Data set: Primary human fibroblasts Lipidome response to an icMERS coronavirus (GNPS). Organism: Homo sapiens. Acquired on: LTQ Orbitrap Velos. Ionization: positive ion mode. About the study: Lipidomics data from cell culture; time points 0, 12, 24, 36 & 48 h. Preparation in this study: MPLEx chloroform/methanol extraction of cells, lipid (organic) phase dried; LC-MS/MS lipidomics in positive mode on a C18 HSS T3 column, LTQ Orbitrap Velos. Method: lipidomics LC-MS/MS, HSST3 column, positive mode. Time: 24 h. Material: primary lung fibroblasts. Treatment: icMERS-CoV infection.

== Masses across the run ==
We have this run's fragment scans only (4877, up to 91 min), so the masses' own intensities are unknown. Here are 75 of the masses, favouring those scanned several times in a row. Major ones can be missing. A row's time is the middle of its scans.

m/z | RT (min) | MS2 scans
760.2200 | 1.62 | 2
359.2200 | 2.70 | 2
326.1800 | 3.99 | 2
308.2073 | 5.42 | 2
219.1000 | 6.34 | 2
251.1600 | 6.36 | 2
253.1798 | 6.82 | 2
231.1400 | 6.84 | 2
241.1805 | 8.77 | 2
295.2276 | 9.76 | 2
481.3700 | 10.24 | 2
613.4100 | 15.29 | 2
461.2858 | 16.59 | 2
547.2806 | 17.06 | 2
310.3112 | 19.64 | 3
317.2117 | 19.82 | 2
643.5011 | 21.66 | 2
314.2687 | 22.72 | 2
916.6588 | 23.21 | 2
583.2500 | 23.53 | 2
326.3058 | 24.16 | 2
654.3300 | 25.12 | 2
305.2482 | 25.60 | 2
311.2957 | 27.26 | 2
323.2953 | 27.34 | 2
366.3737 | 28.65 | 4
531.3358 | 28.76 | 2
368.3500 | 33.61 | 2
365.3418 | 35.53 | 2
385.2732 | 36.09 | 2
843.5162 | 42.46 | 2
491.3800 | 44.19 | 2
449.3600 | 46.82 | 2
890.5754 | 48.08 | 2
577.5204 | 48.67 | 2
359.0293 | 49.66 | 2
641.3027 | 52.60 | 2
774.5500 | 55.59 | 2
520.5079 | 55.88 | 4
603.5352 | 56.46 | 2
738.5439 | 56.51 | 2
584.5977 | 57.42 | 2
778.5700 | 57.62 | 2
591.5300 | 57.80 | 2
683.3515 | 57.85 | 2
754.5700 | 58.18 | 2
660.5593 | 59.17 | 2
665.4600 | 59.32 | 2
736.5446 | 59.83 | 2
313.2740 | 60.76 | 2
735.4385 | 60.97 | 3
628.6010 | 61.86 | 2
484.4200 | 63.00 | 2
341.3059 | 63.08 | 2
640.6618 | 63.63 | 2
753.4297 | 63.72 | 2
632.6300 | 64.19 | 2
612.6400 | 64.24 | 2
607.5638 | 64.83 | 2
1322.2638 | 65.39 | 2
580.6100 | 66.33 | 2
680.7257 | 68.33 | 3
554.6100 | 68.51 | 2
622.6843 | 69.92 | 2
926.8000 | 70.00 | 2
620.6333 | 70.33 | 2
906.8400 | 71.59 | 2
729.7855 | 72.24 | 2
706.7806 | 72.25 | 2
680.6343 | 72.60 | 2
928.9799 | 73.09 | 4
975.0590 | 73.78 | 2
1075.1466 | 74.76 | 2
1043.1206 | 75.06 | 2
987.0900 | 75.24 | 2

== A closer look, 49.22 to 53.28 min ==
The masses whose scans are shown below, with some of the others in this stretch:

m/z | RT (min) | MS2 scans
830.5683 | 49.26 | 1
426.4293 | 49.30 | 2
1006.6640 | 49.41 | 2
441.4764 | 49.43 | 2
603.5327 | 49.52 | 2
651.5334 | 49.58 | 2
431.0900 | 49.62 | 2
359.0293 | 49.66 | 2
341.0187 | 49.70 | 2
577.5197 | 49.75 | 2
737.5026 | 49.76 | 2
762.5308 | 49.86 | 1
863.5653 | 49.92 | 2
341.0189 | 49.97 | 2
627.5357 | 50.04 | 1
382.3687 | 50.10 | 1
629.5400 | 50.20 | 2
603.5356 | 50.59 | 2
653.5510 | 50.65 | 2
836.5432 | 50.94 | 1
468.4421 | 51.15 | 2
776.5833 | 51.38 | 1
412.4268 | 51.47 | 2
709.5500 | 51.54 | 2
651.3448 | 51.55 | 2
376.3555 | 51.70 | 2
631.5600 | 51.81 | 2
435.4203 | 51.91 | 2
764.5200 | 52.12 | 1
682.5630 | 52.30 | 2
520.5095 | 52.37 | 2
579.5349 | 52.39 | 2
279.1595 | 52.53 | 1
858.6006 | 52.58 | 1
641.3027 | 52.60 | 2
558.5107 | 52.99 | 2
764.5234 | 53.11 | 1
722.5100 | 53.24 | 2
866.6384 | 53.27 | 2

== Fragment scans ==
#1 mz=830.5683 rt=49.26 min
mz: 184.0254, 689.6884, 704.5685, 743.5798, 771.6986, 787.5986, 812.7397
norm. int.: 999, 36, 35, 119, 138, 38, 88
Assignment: Tentatively the lipid PC 40:8 (C48H81NO8P, [M]+).
Peak assignments: 184.0254 C7H6NO5+

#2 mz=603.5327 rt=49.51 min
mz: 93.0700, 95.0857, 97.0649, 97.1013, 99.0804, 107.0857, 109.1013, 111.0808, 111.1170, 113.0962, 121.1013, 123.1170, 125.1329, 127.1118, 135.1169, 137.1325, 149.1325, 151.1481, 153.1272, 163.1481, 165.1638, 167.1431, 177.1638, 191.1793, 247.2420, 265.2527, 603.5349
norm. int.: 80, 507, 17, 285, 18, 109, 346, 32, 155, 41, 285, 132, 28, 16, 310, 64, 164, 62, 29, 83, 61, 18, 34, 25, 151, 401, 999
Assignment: Likely formula C39H72O5 ([M+H-H2O]+, ion C39H71O4+). Likely class: Glycerolipids.
Peak assignments: 603.5349 C39H71O4+ (precursor); 265.2527 C18H33O+; 247.2420 C18H31+; 191.1793 C14H23+; 177.1638 C13H21+; 165.1638 C12H21+; 163.1481 C12H19+; 153.1272 C10H17O+; 151.1481 C11H19+; 149.1325 C11H17+; 137.1325 C10H17+; 135.1169 C10H15+; 125.1329 C9H17+; 123.1170 C9H15+; 121.1013 C9H13+; 113.0962 C7H13O+; 111.1170 C8H15+; 111.0808 C7H11O+; 109.1013 C8H13+; 107.0857 C8H11+; 97.1013 C7H13+; 95.0857 C7H11+; 93.0700 C7H9+

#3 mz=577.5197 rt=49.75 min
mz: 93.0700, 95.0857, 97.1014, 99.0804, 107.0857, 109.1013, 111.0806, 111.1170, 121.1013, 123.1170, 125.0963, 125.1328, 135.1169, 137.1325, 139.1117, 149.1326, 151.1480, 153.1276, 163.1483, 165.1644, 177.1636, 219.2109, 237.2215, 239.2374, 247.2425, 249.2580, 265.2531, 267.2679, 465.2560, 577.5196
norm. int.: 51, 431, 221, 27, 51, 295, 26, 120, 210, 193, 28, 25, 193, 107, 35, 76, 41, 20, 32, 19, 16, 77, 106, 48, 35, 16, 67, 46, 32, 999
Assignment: Ion formula C37H69O4+; adduct and structure open. Likely class: Glycerolipids.
Peak assignments: 577.5196 C37H69O4+ (precursor); 267.2679 C18H35O+; 265.2531 C18H33O+; 247.2425 C18H31+; 239.2374 C16H31O+; 237.2215 C16H29O+; 219.2109 C16H27+; 165.1644 C12H21+; 163.1483 C12H19+; 153.1276 C10H17O+; 151.1480 C11H19+; 149.1326 C11H17+; 139.1117 C9H15O+; 137.1325 C10H17+; 135.1169 C10H15+; 125.1328 C9H17+; 125.0963 C8H13O+; 123.1170 C9H15+; 121.1013 C9H13+; 111.1170 C8H15+; 111.0806 C7H11O+; 109.1013 C8H13+; 107.0857 C8H11+; 99.0804 C6H11O+; 97.1014 C7H13+; 95.0857 C7H11+; 93.0700 C7H9+

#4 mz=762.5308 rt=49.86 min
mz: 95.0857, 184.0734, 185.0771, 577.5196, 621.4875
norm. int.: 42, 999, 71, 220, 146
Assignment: Likely formula C40H76NO10P ([M+H]+, ion C40H77NO10P+). Likely class: Glycerophospholipids.
Peak assignments: 621.4875 C34H70O7P+ (loss of C6H7NO3); 577.5196 C37H69O4+ (loss of C3H8NO6P); 184.0734 C5H15NO4P+; 95.0857 C7H11+

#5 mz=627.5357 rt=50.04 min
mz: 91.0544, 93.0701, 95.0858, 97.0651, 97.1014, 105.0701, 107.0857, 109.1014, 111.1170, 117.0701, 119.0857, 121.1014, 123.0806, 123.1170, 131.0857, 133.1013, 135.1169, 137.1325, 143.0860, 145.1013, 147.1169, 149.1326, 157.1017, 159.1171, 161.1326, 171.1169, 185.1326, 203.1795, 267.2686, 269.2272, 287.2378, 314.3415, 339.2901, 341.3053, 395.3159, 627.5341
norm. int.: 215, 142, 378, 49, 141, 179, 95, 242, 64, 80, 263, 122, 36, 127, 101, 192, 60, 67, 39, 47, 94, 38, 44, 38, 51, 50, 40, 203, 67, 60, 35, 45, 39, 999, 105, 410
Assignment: Likely formula C41H72O5 ([M+H-H2O]+, ion C41H71O4+). Likely class: Glycerolipids.
Peak assignments: 627.5341 C41H71O4+ (precursor); 395.3159 C24H43O4+; 341.3053 C21H41O3+; 269.2272 C20H29+; 267.2686 C18H35O+; 203.1795 C15H23+; 171.1169 C13H15+; 161.1326 C12H17+; 157.1017 C12H13+; 147.1169 C11H15+; 145.1013 C11H13+; 137.1325 C10H17+; 135.1169 C10H15+; 133.1013 C10H13+; 131.0857 C10H11+; 123.1170 C9H15+; 121.1014 C9H13+; 119.0857 C9H11+; 117.0701 C9H9+; 111.1170 C8H15+; 109.1014 C8H13+; 107.0857 C8H11+; 105.0701 C8H9+; 97.1014 C7H13+; 97.0651 C6H9O+; 95.0858 C7H11+; 93.0701 C7H9+; 91.0544 C7H7+

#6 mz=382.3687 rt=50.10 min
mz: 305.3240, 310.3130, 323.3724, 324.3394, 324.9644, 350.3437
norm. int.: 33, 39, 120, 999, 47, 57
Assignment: Ion formula C24H48NO2+; adduct and structure open.
Peak assignments: 350.3437 C23H44NO+ (loss of CH4O)

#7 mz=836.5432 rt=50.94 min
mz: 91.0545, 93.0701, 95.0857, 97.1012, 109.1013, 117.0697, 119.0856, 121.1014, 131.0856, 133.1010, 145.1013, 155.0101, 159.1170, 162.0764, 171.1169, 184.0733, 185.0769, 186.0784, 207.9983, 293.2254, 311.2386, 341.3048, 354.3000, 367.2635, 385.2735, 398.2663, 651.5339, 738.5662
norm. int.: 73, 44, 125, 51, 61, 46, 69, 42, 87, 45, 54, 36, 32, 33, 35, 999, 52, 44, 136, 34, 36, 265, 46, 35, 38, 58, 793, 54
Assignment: [M+H]+ of PS 40:6, C46H78NO10P (rule-based lipid annotation).
Peak assignments: 738.5662 C46H76NO6+ (loss of H3PO4); 398.2663 C18H41NO6P+; 354.3000 C21H40NO3+; 341.3048 C21H41O3+; 145.1013 C11H13+; 133.1010 C10H13+; 131.0856 C10H11+; 121.1014 C9H13+; 119.0856 C9H11+; 117.0697 C9H9+; 109.1013 C8H13+; 97.1012 C7H13+; 95.0857 C7H11+; 93.0701 C7H9+; 91.0545 C7H7+

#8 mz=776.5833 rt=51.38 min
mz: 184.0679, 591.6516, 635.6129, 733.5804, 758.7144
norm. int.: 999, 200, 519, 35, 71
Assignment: Best ion formula, uncertain: C42H83NO9P+.

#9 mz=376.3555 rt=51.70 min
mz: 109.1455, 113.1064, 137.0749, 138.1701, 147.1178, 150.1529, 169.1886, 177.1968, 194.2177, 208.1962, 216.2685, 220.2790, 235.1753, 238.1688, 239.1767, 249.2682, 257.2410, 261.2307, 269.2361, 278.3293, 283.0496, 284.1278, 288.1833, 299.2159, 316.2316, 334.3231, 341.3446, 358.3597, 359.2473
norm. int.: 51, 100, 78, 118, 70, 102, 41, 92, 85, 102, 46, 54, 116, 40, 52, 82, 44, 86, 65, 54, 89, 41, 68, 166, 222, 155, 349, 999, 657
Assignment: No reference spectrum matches. No formula scored well. Fragments with one fitting formula: 147.1178 C11H15+, 113.1064 C6H13N2+.

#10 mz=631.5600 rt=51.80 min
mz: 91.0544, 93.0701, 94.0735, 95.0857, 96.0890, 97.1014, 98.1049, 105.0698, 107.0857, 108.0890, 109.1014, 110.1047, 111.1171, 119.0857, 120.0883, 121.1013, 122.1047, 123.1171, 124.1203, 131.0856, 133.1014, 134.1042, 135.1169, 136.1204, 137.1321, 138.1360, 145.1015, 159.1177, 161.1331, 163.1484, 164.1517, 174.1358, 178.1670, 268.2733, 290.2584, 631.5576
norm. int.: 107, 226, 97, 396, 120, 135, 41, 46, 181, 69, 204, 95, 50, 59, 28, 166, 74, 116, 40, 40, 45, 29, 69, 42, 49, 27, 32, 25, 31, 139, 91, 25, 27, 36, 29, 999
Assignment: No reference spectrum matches. Candidate ion formulas, none certain: C41H76O2P+, score 0.71. The first would be C41H75O2P as [M+H]+. Fragments with one fitting formula: 163.1484 C12H19+, 161.1331 C12H17+, 159.1177 C12H15+, 145.1015 C11H13+, 137.1321 C10H17+, 135.1169 C10H15+, 133.1014 C10H13+, 131.0856 C10H11+, 123.1171 C9H15+, 121.1013 C9H13+, 119.0857 C9H11+, 111.1171 C8H15+, 109.1014 C8H13+, 107.0857 C8H11+, 105.0698 C8H9+, 97.1014 C7H13+, 95.0857 C7H11+, 93.0701 C7H9+, 91.0544 C7H7+. Possible markers: 91.0544 (benzyl or tropylium).

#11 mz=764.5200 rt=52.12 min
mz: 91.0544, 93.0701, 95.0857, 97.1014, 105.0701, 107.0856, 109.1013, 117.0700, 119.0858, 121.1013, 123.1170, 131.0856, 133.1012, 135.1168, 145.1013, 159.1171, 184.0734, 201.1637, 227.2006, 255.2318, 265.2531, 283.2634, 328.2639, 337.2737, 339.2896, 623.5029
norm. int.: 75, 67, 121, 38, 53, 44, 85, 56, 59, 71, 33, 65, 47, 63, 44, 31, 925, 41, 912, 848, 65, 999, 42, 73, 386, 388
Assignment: Best ion formula, uncertain: C43H75NO8P+. This scan alone may not settle the call.
Peak assignments: 339.2896 C21H39O3+; 337.2737 C21H37O3+; 328.2639 C22H34NO+; 283.2634 C18H35O2+; 265.2531 C18H33O+; 255.2318 C16H31O2+; 227.2006 C14H27O2+; 201.1637 C15H21+; 184.0734 C5H15NO4P+; 145.1013 C11H13+; 135.1168 C10H15+; 133.1012 C10H13+; 131.0856 C10H11+; 121.1013 C9H13+; 119.0858 C9H11+; 117.0700 C9H9+; 109.1013 C8H13+; 107.0856 C8H11+; 105.0701 C8H9+; 95.0857 C7H11+; 93.0701 C7H9+; 91.0544 C7H7+

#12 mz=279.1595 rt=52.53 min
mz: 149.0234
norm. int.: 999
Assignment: Tentatively Dibutyl phthalate, CCCCOC(=O)c1ccccc1C(=O)OCCCC or a related isomer (C16H22O4, [M+H]+). Likely class: Benzene and substituted derivatives.
Peak assignments: 149.0234 C8H5O3+ (loss of C8H18O)

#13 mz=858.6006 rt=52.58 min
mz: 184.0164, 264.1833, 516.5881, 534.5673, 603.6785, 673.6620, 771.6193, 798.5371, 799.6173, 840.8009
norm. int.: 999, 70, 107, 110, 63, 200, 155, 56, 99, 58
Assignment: Best ion formula, uncertain: C50H85NO8P+.
Peak assignments: 673.6620 C49H85+ (loss of CNO8P); 184.0164 C7H7NO3P+

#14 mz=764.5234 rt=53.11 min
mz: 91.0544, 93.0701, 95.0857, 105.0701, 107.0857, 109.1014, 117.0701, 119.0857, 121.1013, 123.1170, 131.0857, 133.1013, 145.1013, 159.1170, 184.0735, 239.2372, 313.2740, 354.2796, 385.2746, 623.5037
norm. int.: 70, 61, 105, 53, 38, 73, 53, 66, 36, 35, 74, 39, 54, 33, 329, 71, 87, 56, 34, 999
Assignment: Ion formula C43H75NO8P+; adduct and structure open. Likely class: Glycerophospholipids.
Peak assignments: 623.5037 C41H67O4+ (loss of C2H8NO4P); 313.2740 C19H37O3+; 239.2372 C16H31O+; 184.0735 C5H15NO4P+; 145.1013 C11H13+; 131.0857 C10H11+; 119.0857 C9H11+; 117.0701 C9H9+; 109.1014 C8H13+; 105.0701 C8H9+; 95.0857 C7H11+; 93.0701 C7H9+; 91.0544 C7H7+

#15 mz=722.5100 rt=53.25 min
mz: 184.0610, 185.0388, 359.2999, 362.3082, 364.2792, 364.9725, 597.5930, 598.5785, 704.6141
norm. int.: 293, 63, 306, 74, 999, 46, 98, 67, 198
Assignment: Ion formula C41H73NO7P+; adduct and structure open. Likely class: Glycerophospholipids. This scan alone may not settle the call.
Peak assignments: 362.3082 C23H40NO2+; 184.0610 C8H10NO4+

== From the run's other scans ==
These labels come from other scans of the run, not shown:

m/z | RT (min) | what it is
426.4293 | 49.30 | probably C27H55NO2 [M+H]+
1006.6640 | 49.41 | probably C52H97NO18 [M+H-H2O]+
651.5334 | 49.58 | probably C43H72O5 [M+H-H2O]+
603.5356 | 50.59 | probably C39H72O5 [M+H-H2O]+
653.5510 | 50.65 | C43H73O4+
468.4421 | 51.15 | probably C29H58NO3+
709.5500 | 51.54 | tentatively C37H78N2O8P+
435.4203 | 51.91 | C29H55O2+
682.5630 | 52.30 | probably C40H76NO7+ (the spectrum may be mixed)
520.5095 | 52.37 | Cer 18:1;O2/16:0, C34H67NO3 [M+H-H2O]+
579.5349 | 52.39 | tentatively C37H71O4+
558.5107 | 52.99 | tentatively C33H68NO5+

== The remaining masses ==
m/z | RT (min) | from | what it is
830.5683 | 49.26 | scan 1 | tentatively PC 40:8, C48H81NO8P [M]+
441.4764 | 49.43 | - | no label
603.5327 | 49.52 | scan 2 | probably C39H72O5 [M+H-H2O]+
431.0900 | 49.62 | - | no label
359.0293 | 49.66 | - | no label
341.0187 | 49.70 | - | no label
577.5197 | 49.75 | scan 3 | C37H69O4+
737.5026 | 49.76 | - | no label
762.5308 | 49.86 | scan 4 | probably C40H76NO10P [M+H]+
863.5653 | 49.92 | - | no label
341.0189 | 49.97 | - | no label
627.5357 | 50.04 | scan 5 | probably C41H72O5 [M+H-H2O]+
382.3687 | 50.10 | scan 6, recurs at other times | C24H48NO2+ (perhaps background, or a peak's tail)
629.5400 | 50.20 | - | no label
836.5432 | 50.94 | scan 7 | PS 40:6, C46H78NO10P [M+H]+
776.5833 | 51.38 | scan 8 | tentatively C42H83NO9P+
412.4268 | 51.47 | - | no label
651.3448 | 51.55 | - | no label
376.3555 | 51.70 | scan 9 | no label
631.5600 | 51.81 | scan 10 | no label
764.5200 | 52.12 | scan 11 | tentatively C43H75NO8P+
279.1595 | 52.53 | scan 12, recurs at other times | tentatively Dibutyl phthalate or an isomer, C16H22O4 [M+H]+, usually a lab contaminant (perhaps background, or a peak's tail)
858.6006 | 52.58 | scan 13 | tentatively C50H85NO8P+
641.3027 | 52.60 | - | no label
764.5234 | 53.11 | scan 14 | C43H75NO8P+
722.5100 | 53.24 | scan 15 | probably C41H73NO7P+
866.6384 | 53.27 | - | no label